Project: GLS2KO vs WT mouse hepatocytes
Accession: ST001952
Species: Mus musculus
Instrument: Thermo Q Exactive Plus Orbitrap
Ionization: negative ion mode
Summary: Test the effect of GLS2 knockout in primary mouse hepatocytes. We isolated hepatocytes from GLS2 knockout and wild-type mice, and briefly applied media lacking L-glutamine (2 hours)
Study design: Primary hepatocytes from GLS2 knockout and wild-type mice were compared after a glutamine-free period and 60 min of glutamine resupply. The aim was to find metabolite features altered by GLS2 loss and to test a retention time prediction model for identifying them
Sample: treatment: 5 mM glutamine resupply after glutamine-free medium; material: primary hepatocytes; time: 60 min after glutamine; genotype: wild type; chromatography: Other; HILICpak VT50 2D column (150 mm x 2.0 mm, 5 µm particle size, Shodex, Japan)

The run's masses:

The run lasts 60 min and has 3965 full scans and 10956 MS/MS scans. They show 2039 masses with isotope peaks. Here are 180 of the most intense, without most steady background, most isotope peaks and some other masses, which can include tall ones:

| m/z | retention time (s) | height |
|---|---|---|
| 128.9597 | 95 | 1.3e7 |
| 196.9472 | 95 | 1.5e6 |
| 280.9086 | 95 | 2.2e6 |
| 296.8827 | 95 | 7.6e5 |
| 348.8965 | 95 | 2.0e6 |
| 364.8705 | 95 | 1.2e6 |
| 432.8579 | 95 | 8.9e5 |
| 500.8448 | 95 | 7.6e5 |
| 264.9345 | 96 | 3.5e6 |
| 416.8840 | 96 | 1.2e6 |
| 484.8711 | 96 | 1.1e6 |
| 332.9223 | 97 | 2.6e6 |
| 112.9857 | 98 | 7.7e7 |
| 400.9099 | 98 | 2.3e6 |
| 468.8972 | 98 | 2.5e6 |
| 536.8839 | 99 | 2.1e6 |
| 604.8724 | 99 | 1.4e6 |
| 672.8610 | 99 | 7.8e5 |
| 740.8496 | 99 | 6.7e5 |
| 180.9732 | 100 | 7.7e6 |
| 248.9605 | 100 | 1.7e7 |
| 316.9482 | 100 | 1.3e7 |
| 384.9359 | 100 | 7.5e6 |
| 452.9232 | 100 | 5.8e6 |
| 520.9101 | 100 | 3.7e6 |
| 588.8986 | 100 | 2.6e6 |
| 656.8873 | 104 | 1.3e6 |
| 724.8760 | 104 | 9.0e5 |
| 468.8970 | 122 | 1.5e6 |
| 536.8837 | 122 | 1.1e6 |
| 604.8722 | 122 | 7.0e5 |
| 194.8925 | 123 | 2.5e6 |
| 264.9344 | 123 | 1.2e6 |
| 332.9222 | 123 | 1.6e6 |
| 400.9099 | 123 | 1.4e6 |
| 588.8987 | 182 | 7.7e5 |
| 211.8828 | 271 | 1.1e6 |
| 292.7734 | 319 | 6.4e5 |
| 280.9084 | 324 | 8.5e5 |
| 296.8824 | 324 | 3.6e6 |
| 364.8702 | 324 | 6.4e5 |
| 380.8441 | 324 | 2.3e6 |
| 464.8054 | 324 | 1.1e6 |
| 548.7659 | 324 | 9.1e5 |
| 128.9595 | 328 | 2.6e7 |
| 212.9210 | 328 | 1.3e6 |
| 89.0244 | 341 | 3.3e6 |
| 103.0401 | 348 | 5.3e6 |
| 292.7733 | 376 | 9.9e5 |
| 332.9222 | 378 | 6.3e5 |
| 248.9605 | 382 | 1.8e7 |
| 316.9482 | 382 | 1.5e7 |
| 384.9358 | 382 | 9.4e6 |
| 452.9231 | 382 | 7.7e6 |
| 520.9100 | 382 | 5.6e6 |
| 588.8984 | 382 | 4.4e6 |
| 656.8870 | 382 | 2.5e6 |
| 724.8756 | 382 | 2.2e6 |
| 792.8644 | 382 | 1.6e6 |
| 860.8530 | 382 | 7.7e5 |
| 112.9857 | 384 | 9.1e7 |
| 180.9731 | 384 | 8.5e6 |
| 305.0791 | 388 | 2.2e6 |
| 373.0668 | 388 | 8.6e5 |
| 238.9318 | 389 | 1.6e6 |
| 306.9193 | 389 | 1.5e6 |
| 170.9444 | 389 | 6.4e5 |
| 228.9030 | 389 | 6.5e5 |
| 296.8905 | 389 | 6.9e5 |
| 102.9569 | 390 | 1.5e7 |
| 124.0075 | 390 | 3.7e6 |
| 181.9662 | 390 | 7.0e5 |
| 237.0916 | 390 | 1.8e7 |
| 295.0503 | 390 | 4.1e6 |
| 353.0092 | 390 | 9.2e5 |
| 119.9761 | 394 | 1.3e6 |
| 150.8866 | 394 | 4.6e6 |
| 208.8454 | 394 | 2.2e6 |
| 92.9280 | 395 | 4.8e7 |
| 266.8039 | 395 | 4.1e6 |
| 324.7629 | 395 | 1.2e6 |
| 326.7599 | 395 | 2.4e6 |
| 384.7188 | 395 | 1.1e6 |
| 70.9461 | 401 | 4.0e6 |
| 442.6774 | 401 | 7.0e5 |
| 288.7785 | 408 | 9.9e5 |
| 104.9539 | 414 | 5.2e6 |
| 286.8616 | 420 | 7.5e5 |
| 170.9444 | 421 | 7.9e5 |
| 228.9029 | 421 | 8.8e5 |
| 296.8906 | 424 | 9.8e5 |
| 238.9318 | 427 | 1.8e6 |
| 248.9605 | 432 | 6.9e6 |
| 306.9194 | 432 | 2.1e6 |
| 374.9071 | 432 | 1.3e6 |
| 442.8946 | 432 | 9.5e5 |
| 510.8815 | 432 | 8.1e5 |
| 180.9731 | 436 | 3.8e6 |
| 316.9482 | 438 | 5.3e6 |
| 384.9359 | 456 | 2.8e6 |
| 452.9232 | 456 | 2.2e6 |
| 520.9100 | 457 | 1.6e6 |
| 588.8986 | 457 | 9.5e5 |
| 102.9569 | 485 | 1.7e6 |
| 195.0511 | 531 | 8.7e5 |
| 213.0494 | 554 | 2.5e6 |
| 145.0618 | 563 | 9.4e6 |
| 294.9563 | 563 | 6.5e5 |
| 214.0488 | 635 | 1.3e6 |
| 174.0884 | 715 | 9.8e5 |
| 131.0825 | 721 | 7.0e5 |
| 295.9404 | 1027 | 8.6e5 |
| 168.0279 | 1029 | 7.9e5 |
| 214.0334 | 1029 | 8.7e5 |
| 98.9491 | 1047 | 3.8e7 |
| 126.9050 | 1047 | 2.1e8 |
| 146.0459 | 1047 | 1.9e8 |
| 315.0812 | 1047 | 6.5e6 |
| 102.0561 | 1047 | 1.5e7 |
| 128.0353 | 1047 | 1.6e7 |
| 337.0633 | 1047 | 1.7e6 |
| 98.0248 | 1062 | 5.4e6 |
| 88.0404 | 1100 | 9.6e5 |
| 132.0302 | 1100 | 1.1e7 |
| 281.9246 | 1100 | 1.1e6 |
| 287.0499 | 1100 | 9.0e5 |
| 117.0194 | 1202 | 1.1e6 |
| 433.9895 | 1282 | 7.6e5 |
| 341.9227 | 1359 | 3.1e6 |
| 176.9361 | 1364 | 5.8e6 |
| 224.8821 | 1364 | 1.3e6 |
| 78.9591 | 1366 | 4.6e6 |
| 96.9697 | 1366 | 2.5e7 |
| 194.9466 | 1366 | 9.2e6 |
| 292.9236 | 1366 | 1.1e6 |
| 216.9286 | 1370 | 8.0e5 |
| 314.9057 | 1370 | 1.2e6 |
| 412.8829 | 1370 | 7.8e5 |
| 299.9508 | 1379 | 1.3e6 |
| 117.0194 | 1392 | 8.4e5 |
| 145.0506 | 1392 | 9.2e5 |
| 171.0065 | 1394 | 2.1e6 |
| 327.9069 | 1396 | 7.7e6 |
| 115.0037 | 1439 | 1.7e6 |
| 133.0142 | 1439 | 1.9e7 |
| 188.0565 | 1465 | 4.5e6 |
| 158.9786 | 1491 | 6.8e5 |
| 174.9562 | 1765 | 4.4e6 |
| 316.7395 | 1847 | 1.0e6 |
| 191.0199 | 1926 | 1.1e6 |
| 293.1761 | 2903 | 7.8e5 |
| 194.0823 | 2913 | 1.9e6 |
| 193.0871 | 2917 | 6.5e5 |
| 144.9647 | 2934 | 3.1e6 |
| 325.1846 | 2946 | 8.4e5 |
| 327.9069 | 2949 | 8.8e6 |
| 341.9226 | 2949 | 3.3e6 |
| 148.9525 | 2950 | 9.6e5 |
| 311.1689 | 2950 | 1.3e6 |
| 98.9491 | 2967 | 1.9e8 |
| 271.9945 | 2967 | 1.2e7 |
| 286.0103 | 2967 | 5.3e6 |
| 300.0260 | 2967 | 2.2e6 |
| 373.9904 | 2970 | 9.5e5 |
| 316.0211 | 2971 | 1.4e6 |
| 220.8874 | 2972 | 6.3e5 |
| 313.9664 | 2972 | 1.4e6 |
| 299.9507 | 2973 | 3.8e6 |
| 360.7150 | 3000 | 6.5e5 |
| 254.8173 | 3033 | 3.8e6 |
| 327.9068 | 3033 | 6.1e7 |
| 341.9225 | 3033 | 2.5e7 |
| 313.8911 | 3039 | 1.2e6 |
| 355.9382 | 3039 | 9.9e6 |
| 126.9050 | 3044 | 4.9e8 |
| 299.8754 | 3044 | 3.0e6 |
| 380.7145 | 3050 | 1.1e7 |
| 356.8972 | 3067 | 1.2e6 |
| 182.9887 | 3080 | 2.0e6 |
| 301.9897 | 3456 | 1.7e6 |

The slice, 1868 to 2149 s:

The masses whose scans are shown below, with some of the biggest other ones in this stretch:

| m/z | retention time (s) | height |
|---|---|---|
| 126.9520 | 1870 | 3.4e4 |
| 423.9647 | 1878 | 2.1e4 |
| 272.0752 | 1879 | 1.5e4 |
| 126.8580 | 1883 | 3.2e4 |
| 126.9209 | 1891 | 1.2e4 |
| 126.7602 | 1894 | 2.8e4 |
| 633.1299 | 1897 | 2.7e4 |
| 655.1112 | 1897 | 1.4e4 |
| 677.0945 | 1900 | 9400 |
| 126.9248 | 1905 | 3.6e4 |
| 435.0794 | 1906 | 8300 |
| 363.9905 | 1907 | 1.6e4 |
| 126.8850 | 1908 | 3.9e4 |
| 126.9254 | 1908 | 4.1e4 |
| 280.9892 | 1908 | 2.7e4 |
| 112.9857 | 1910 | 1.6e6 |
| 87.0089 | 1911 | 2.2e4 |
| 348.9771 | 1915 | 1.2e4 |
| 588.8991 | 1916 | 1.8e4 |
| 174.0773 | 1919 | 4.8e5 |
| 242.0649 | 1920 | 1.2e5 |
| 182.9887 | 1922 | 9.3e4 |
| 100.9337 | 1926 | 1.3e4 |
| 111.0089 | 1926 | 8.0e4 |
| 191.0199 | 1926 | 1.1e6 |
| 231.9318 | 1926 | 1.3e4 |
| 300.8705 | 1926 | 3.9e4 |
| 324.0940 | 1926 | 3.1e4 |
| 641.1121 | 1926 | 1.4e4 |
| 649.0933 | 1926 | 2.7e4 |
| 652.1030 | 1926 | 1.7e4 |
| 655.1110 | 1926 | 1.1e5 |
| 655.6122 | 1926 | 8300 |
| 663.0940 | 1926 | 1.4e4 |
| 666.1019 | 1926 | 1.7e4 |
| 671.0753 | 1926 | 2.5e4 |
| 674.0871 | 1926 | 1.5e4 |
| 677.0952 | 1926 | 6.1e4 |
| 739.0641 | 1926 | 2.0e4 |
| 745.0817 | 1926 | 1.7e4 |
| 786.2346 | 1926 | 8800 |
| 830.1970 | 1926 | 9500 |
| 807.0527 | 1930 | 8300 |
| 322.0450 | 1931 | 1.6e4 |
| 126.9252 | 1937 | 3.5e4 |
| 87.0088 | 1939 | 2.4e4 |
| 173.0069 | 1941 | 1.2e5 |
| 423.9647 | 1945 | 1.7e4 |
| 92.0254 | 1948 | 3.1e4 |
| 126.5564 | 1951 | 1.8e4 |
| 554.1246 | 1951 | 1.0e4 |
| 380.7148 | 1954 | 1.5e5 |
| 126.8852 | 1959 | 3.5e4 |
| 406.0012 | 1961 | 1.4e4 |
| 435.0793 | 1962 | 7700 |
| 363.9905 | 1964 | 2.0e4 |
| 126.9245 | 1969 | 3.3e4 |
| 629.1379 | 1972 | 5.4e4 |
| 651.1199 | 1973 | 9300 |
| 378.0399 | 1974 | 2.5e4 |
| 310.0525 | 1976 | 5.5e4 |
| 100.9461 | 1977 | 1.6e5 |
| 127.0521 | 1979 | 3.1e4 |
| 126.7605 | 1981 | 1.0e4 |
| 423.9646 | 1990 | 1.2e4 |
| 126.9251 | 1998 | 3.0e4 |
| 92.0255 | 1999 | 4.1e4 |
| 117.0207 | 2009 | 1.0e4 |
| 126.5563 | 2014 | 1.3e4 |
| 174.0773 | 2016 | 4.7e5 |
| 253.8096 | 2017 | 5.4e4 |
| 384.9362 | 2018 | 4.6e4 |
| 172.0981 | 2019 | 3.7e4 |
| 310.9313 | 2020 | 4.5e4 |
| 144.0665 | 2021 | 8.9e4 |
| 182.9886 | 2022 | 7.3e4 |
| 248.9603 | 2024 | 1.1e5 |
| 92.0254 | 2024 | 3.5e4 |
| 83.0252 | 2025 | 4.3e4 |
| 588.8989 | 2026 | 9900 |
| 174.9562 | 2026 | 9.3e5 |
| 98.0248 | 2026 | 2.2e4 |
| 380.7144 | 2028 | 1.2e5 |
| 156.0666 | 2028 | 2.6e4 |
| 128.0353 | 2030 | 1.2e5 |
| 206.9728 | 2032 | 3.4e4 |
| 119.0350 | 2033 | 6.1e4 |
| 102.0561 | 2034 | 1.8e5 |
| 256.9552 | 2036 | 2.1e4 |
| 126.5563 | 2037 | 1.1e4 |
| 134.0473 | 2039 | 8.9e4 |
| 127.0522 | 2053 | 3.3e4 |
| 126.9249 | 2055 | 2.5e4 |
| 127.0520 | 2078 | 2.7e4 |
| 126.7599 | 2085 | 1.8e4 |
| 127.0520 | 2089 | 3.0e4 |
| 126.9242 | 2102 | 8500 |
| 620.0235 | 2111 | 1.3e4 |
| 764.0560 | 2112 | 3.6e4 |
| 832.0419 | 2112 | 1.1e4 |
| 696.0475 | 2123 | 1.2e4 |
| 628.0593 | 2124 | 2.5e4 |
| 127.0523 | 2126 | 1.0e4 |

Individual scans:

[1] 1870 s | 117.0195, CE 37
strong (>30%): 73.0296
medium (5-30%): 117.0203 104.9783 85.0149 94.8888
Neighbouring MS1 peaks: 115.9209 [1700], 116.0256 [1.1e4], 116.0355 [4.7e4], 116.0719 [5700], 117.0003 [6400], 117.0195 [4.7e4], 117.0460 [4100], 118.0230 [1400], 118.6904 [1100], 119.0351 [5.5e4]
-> Composition C4H5O4-; not identified further.
Peak assignments: 117.0203: C4H5O4- precursor; 73.0296: C3H5O2-

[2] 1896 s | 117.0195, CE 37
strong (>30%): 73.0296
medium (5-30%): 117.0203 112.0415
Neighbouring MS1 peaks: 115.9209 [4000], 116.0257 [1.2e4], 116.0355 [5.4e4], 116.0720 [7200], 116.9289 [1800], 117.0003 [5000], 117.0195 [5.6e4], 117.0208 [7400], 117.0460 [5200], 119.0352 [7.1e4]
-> C4H5O4-; most likely C4H6O4 as [M-H]-. No structure assigned.
Peak assignments: 117.0203: C4H5O4- precursor; 73.0296: C3H5O2-
Possible structures for C4H6O4 [M-H]- (probability): Succinic acid, O=C(O)CCC(=O)O 8%; CC(O)C(=O)C(=O)O 8%; Methylmalonic acid, CC(C(=O)O)C(=O)O 3%; other 81%

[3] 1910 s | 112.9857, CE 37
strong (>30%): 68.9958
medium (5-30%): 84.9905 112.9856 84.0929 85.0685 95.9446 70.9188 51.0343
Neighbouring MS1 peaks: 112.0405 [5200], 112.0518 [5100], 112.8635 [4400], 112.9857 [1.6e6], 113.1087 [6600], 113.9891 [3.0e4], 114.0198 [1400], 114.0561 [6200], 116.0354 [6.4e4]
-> C2F3O2-; most likely C2HF3O2 as [M-H]-. No structure assigned.
Peak assignments: 112.9856: C2F3O2- precursor; 84.9905: CF3O-; 68.9958: CF3-
Possible structures for C2HF3O2 [M-H]- (probability): Trifluoroacetic acid, O=C(O)C(F)(F)F 49%; 2,2-difluoro-2-hydroxyacetyl fluoride, O=C(F)C(O)(F)F 20%; other 31%

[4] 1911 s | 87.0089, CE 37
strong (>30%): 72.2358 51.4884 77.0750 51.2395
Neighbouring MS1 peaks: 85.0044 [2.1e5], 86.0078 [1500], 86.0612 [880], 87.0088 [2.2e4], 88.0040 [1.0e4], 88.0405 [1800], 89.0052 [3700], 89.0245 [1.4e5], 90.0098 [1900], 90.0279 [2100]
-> Tentative composition C3H3O3-. May be an in-source fragment. Much of the strong signal is not assigned to this ion.

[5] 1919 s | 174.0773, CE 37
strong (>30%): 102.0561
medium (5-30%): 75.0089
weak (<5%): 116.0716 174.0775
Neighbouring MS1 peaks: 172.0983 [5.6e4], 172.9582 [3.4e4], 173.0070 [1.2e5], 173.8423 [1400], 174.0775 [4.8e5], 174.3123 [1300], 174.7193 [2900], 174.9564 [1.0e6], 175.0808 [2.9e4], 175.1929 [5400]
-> C7H12NO4-; most likely C7H13NO4 as [M-H]-. No structure assigned. Likely class: Carboxylic acids and derivatives.
Peak assignments: 174.0775: C7H12NO4- precursor; 102.0561: C4H8NO2-; 75.0089: C2H3O3-

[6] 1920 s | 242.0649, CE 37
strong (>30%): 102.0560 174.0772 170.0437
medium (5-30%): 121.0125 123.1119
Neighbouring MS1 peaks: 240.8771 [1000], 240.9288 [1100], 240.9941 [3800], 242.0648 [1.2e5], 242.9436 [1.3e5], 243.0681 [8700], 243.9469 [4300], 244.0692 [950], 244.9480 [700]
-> C8H13NNaO6-; most likely C7H13NO4 as [M-H+HCOONa]-. No structure assigned. Likely class: Carboxylic acids and derivatives. Another ion of the same compound would help confirm this.
Peak assignments: 174.0772: C7H12NO4-; 170.0437: C5H9NNaO4-; 102.0560: C4H8NO2-

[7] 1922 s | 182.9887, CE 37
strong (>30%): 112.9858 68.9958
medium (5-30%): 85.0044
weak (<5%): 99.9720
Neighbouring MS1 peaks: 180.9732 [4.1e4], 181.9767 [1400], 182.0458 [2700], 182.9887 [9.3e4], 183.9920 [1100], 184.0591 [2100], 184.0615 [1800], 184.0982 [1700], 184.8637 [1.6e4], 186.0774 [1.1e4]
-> Composition C3HF6O2-; not identified further.
Peak assignments: 112.9858: C2F3O2-; 68.9958: CF3-

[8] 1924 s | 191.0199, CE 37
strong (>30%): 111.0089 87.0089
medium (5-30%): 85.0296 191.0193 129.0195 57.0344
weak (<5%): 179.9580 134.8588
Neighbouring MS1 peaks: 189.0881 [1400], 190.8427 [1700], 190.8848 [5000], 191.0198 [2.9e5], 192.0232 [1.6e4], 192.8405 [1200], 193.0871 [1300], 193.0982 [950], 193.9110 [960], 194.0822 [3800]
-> Putatively Citric acid (C6H8O7, [M-H]-): O=C(O)CC(O)(CC(=O)O)C(=O)O.
Peak assignments: 191.0193: C6H7O7- precursor; 129.0195: C5H5O4-; 111.0089: C5H3O3-; 87.0089: C3H3O3-; 85.0296: C4H5O2-; 57.0344: C3H5O-

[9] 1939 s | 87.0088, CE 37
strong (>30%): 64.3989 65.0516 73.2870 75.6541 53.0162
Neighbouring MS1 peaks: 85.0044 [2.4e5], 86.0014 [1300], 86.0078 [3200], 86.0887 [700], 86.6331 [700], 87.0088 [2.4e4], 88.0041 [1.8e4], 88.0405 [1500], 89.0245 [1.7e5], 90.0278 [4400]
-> Tentative composition C3H3O3-. May be an in-source fragment. Much of the strong signal is not assigned to this ion.

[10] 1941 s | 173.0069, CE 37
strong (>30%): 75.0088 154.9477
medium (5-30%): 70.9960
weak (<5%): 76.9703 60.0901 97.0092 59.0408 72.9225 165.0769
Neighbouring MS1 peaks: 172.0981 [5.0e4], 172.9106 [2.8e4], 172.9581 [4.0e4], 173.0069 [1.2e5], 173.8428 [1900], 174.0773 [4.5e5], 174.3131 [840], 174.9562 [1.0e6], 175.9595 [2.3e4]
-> [M+CH3COO]- of C2HF3O2; best candidate, uncertain: Trifluoroacetic acid, O=C(O)C(F)(F)F. Another ion of the same compound would help confirm this.
Peak assignments: 75.0088: C2H3O3-; 70.9960: HF2O2-

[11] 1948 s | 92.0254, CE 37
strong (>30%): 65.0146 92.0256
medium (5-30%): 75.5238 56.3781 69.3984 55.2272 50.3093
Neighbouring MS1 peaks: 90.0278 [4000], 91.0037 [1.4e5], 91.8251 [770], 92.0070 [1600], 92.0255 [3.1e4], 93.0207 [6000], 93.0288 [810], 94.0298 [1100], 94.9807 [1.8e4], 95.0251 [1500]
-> C4H2N3-; most likely C4H3N3 as [M-H]-. No structure assigned. A better scan would help confirm this.
Peak assignments: 92.0256: C4H2N3- precursor; 65.0146: C3HN2-
Possible structures for C4H3N3 [M-H]- (probability): 2-(aminomethylidene)propanedinitrile, N#CC(C#N)=CN 12%; 1H-imidazole-5-carbonitrile, N#Cc1cnc[nH]1 6%; 2-cyanoethenylcyanamide, N#CC=CNC#N 4%; 1H-pyrazole-4-carbonitrile, N#Cc1cn[nH]c1 3%; 1H-imidazole-2-carbonitrile, N#Cc1ncc[nH]1 3%; other 72%

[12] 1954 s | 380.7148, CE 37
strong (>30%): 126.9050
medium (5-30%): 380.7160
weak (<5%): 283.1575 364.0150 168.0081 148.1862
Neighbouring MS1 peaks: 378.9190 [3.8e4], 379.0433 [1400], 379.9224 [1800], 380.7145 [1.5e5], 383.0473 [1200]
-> Reads as inorganic or metal-containing ion.

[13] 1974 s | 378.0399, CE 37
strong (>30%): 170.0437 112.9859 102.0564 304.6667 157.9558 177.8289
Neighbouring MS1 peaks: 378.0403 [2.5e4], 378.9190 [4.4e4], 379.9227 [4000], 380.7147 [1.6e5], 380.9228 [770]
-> Reads as inorganic or metal-containing ion.

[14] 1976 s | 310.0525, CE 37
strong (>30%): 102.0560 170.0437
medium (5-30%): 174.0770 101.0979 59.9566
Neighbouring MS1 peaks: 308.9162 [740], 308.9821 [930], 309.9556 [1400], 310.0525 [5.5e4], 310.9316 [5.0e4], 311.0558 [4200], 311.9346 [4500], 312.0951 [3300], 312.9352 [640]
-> Formula candidates: C8H12N3O10-, score 0.13. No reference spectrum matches.

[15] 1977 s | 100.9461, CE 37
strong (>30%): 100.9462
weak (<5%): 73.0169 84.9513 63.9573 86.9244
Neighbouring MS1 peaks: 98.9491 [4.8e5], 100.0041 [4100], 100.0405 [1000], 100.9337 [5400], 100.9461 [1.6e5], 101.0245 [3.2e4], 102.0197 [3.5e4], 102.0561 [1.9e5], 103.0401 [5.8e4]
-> Reads as inorganic or metal-containing ion.

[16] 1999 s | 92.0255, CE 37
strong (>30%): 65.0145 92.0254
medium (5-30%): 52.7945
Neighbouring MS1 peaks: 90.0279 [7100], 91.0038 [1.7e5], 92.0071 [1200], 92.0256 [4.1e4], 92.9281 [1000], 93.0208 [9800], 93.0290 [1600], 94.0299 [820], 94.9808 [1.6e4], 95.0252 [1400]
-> C4H2N3-; most likely C4H3N3 as [M-H]-. No structure assigned. A better scan would help confirm this.
Peak assignments: 92.0254: C4H2N3- precursor; 65.0145: C3HN2-
Possible structures for C4H3N3 [M-H]- (probability): 2-(aminomethylidene)propanedinitrile, N#CC(C#N)=CN 13%; other 87%

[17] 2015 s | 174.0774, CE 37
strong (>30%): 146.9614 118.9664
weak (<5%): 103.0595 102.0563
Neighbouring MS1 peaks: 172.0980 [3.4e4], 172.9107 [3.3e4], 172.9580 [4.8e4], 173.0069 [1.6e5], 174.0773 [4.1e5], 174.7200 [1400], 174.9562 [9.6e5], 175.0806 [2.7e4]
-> Tentative composition C7H12NO4-. Much of the strong signal is not assigned to this ion.

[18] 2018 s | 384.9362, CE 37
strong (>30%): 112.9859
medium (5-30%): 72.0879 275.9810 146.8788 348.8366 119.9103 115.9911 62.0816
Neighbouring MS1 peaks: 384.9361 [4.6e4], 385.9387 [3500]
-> Reads as inorganic or metal-containing ion.

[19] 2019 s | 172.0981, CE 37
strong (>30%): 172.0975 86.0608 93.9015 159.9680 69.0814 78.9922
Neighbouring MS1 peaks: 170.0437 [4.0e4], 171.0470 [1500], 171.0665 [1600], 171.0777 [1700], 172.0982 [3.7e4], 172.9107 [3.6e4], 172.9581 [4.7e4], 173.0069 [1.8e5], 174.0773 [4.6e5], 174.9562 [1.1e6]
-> C8H14NO3-; most likely C8H15NO3 as [M-H]-. No structure assigned. Much of the strong signal is not assigned to this ion.

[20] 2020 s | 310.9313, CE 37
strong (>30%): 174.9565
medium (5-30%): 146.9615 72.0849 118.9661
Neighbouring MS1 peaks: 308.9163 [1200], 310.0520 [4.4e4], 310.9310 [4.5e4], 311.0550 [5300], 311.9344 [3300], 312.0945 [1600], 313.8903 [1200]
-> Reads as inorganic or metal-containing ion.

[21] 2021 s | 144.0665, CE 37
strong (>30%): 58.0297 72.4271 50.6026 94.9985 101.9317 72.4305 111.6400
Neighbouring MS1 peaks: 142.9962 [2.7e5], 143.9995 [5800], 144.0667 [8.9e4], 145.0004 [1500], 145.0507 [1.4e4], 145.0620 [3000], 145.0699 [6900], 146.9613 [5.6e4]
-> C6H10NO3-; most likely C6H11NO3 as [M-H]-. No structure assigned. Much of the strong signal is not assigned to this ion.

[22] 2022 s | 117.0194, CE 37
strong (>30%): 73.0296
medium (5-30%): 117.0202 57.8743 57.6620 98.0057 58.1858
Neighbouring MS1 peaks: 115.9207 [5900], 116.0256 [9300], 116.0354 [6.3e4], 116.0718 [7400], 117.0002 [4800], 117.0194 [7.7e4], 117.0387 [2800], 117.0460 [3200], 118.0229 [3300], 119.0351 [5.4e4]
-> C4H5O4-; most likely C4H6O4 as [M-H]-. No structure assigned. A better scan would help confirm this.
Peak assignments: 117.0202: C4H5O4- precursor; 73.0296: C3H5O2-

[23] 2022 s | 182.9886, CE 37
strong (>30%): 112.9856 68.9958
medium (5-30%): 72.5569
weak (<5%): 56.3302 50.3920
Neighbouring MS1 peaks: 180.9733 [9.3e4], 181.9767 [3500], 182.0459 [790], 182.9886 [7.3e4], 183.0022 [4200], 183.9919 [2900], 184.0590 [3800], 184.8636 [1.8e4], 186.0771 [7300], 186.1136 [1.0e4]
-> Composition C3HF6O2-; not identified further. A better scan would help confirm this.
Peak assignments: 112.9856: C2F3O2-; 68.9958: CF3-

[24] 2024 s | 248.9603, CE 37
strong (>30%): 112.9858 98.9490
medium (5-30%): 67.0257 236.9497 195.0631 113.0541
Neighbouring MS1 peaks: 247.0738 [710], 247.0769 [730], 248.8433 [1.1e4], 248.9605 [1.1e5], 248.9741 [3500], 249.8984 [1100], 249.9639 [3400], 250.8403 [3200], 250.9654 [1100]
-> Reads as inorganic or metal-containing ion.

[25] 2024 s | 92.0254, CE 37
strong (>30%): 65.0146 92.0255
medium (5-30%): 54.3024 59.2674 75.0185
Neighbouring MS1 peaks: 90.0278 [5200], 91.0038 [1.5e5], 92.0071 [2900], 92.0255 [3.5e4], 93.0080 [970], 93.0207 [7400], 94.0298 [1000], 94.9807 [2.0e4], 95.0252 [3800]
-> Tentative composition C4H2N3-. May be an in-source fragment.
Peak assignments: 92.0255: C4H2N3- precursor; 65.0146: C3HN2-

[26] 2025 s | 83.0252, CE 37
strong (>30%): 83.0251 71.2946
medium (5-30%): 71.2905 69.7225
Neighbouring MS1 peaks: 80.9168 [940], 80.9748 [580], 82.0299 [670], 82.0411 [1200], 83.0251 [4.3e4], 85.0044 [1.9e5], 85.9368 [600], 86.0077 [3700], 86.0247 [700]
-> Composition C3H3N2O-; not identified further. A better scan would help confirm this.

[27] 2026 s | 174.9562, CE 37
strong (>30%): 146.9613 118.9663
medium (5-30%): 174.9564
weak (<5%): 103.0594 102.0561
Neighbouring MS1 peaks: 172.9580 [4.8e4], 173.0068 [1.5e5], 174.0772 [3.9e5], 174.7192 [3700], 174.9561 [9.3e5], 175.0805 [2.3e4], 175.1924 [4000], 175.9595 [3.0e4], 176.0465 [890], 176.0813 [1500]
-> Reads as inorganic or metal-containing ion.

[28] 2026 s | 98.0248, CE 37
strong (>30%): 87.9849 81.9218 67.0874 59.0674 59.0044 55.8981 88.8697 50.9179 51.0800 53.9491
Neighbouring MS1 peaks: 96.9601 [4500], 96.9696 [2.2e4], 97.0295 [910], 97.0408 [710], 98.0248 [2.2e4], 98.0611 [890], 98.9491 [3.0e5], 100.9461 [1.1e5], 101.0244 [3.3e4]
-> Tentative composition C4H4NO2-. Much of the strong signal is not assigned to this ion.

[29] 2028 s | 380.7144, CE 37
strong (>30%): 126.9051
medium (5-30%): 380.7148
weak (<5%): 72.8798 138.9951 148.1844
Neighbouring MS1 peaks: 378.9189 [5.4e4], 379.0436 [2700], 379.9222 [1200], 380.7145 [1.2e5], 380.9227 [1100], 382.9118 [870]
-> Reads as inorganic or metal-containing ion.

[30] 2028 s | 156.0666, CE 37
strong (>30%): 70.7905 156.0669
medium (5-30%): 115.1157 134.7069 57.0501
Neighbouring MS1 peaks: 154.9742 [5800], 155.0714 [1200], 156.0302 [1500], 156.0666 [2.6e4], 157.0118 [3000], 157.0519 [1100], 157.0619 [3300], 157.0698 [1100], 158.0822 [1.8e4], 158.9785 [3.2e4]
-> Tentative composition C7H10NO3-. Another ion of the same compound would help confirm this. Much of the strong signal is not assigned to this ion.

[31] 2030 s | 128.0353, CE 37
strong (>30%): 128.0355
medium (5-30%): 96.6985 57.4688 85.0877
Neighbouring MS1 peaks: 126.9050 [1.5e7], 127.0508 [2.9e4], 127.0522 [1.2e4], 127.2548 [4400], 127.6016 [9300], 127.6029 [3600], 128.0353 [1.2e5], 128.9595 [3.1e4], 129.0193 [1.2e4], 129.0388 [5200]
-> Tentative composition C5H6NO3-. A better scan would help confirm this.

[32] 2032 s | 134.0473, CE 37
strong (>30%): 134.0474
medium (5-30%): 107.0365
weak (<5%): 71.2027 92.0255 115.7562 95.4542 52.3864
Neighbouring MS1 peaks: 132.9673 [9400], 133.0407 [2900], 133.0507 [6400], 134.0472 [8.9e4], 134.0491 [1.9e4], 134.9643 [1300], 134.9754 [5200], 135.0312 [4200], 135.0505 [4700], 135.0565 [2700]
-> C5H5N5, seen as [M-H]-; assigned to Adenine, Nc1nc[nH]c2ncnc1-2.
Peak assignments: 134.0474: C5H4N5- precursor; 107.0365: C4H3N4-; 92.0255: C4H2N3-
Possible structures for C5H5N5 [M-H]- (probability): Adenine, Nc1nc[nH]c2ncnc1-2 95%; other 5%

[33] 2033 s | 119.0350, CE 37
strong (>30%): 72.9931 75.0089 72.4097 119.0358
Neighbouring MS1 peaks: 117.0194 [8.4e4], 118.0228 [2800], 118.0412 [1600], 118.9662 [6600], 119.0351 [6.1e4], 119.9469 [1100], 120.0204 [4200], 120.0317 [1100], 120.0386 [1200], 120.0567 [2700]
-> Composition C4H7O4-; not identified further.
Peak assignments: 119.0358: C4H7O4- precursor; 75.0089: C2H3O3-; 72.9931: C2HO3-

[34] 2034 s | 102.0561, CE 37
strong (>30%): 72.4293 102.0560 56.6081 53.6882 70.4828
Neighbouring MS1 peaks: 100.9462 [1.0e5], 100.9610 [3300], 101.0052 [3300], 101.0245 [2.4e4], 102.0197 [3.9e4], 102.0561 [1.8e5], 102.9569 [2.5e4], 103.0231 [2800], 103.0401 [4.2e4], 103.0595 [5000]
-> Composition C4H8NO2-; not identified further. A better scan would help confirm this. Much of the strong signal is not assigned to this ion.

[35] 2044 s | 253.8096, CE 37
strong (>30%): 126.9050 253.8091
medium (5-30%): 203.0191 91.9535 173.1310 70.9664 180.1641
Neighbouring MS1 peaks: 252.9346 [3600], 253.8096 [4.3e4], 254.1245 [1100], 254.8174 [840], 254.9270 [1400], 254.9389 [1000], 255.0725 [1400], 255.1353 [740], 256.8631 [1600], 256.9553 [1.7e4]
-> Reads as inorganic or metal-containing ion.

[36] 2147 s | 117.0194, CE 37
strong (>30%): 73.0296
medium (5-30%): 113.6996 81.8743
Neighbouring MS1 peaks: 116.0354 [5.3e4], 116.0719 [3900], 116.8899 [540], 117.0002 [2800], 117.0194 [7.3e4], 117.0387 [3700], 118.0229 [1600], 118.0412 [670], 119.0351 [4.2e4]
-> C4H5O4-; most likely C4H6O4 as [M-H]-. No structure assigned. A better scan would help confirm this.
Peak assignments: 73.0296: C3H5O2-
Possible structures for C4H6O4 [M-H]- (probability): 2-acetyloxyacetic acid, CC(=O)OCC(=O)O 7%; methyl 3-hydroxy-2-oxopropanoate, COC(=O)C(=O)CO (in silico) 7%; Diacetyl peroxide, CC(=O)OOC(C)=O 3%; other 83%

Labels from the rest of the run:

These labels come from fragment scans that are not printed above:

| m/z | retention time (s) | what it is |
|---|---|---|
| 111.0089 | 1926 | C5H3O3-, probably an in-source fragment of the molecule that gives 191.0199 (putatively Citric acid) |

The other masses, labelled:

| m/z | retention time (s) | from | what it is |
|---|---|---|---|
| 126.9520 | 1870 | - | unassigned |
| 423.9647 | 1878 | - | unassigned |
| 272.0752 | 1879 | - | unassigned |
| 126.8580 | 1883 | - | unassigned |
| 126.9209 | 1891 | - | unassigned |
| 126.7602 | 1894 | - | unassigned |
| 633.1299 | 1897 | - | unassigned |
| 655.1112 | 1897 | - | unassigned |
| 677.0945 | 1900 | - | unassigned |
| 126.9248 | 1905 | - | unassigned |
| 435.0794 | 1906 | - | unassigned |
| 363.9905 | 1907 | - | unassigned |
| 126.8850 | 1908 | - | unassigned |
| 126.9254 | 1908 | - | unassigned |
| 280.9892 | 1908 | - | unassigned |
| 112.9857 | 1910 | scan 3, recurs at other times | probably C2HF3O2 [M-H]- (perhaps background, or a peak's tail) |
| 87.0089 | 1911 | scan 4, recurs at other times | tentatively C3H3O3- (the spectrum may be mixed) (perhaps background, or a peak's tail) |
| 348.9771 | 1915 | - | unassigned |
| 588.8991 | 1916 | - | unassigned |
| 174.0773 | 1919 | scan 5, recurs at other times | probably C7H13NO4 [M-H]- (perhaps background, or a peak's tail) |
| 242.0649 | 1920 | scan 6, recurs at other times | probably C7H13NO4 [M-H+HCOONa]- (perhaps background, or a peak's tail) |
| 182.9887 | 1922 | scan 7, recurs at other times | C3HF6O2- (perhaps background, or a peak's tail) |
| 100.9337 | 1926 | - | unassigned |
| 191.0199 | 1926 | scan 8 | putatively Citric acid, C6H8O7 [M-H]- |
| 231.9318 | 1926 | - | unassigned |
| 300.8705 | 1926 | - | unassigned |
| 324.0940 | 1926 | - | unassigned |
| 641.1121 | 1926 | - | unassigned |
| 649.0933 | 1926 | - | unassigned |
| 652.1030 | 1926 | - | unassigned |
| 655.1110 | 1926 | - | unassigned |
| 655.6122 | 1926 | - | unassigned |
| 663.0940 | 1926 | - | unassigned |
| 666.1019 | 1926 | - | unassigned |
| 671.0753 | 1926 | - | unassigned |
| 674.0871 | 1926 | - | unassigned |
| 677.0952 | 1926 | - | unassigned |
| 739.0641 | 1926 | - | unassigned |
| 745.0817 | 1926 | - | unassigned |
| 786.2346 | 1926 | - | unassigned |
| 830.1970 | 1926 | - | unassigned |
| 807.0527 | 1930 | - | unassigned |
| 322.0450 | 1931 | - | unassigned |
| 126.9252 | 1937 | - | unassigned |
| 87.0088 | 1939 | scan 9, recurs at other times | tentatively C3H3O3- (the spectrum may be mixed) (perhaps background, or a peak's tail) |
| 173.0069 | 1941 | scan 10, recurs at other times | tentatively Trifluoroacetic acid, C2HF3O2 [M+CH3COO]-, usually a lab contaminant (perhaps background, or a peak's tail) |
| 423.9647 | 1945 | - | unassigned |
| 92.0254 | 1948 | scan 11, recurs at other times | probably C4H3N3 [M-H]- (perhaps background, or a peak's tail) |
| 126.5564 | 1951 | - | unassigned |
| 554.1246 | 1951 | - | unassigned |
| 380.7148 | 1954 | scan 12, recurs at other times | probably an inorganic or metal-containing ion (perhaps background, or a peak's tail) |
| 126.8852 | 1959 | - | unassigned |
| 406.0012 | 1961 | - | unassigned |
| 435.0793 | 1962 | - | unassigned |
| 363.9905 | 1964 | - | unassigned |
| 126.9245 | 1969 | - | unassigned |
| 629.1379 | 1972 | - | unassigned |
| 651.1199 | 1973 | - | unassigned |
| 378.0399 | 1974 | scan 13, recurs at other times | probably an inorganic or metal-containing ion (perhaps background, or a peak's tail) |
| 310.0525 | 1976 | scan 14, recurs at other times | unassigned (perhaps background, or a peak's tail) |
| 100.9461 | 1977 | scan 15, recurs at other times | probably an inorganic or metal-containing ion (perhaps background, or a peak's tail) |
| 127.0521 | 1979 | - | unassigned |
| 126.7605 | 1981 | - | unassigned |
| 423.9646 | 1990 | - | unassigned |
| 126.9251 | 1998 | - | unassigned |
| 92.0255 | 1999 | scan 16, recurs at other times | probably C4H3N3 [M-H]- (perhaps background, or a peak's tail) |
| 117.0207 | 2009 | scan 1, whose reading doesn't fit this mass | unassigned |
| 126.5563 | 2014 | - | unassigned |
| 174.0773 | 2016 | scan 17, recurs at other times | tentatively C7H12NO4- (the spectrum may be mixed) (perhaps background, or a peak's tail) |
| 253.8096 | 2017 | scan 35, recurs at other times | probably an inorganic or metal-containing ion (perhaps background, or a peak's tail) |
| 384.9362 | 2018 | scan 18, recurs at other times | probably an inorganic or metal-containing ion (perhaps background, or a peak's tail) |
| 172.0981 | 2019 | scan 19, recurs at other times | probably C8H15NO3 [M-H]- (the spectrum may be mixed) (perhaps background, or a peak's tail) |
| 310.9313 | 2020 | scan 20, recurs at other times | probably an inorganic or metal-containing ion (perhaps background, or a peak's tail) |
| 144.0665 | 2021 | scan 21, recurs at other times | probably C6H11NO3 [M-H]- (the spectrum may be mixed) (perhaps background, or a peak's tail) |
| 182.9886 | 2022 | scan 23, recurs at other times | probably C3HF6O2- (perhaps background, or a peak's tail) |
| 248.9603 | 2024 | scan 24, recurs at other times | probably an inorganic or metal-containing ion (perhaps background, or a peak's tail) |
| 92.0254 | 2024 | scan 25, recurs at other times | tentatively C4H2N3- (perhaps background, or a peak's tail) |
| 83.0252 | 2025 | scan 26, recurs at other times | probably C3H3N2O- (perhaps background, or a peak's tail) |
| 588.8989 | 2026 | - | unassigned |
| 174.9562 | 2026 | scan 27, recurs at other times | probably an inorganic or metal-containing ion (perhaps background, or a peak's tail) |
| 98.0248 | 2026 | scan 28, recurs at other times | tentatively C4H4NO2- (the spectrum may be mixed) (perhaps background, or a peak's tail) |
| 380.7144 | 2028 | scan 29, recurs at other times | probably an inorganic or metal-containing ion (perhaps background, or a peak's tail) |
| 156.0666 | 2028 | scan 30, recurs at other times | tentatively C7H10NO3- (the spectrum may be mixed) (perhaps background, or a peak's tail) |
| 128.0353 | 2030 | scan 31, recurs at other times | tentatively C5H6NO3- (perhaps background, or a peak's tail) |
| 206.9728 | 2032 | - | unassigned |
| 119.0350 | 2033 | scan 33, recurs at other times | C4H7O4- (perhaps background, or a peak's tail) |
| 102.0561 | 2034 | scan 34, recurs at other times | probably C4H8NO2- (the spectrum may be mixed) (perhaps background, or a peak's tail) |
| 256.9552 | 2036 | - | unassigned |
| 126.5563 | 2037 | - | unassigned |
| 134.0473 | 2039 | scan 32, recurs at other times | Adenine, C5H5N5 [M-H]- (perhaps background, or a peak's tail) |
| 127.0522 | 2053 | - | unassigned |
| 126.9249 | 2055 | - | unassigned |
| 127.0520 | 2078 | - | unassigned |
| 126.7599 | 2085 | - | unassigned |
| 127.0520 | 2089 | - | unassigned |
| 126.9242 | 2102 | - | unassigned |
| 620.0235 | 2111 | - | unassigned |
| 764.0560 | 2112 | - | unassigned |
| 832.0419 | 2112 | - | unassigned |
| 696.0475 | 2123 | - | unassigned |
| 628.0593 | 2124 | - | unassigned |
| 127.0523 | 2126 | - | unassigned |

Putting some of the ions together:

- At 1926 s, 2 masses probably come from one molecule, putatively Citric acid (C6H8O7): 191.0199 [M-H]- and 111.0089 fragment.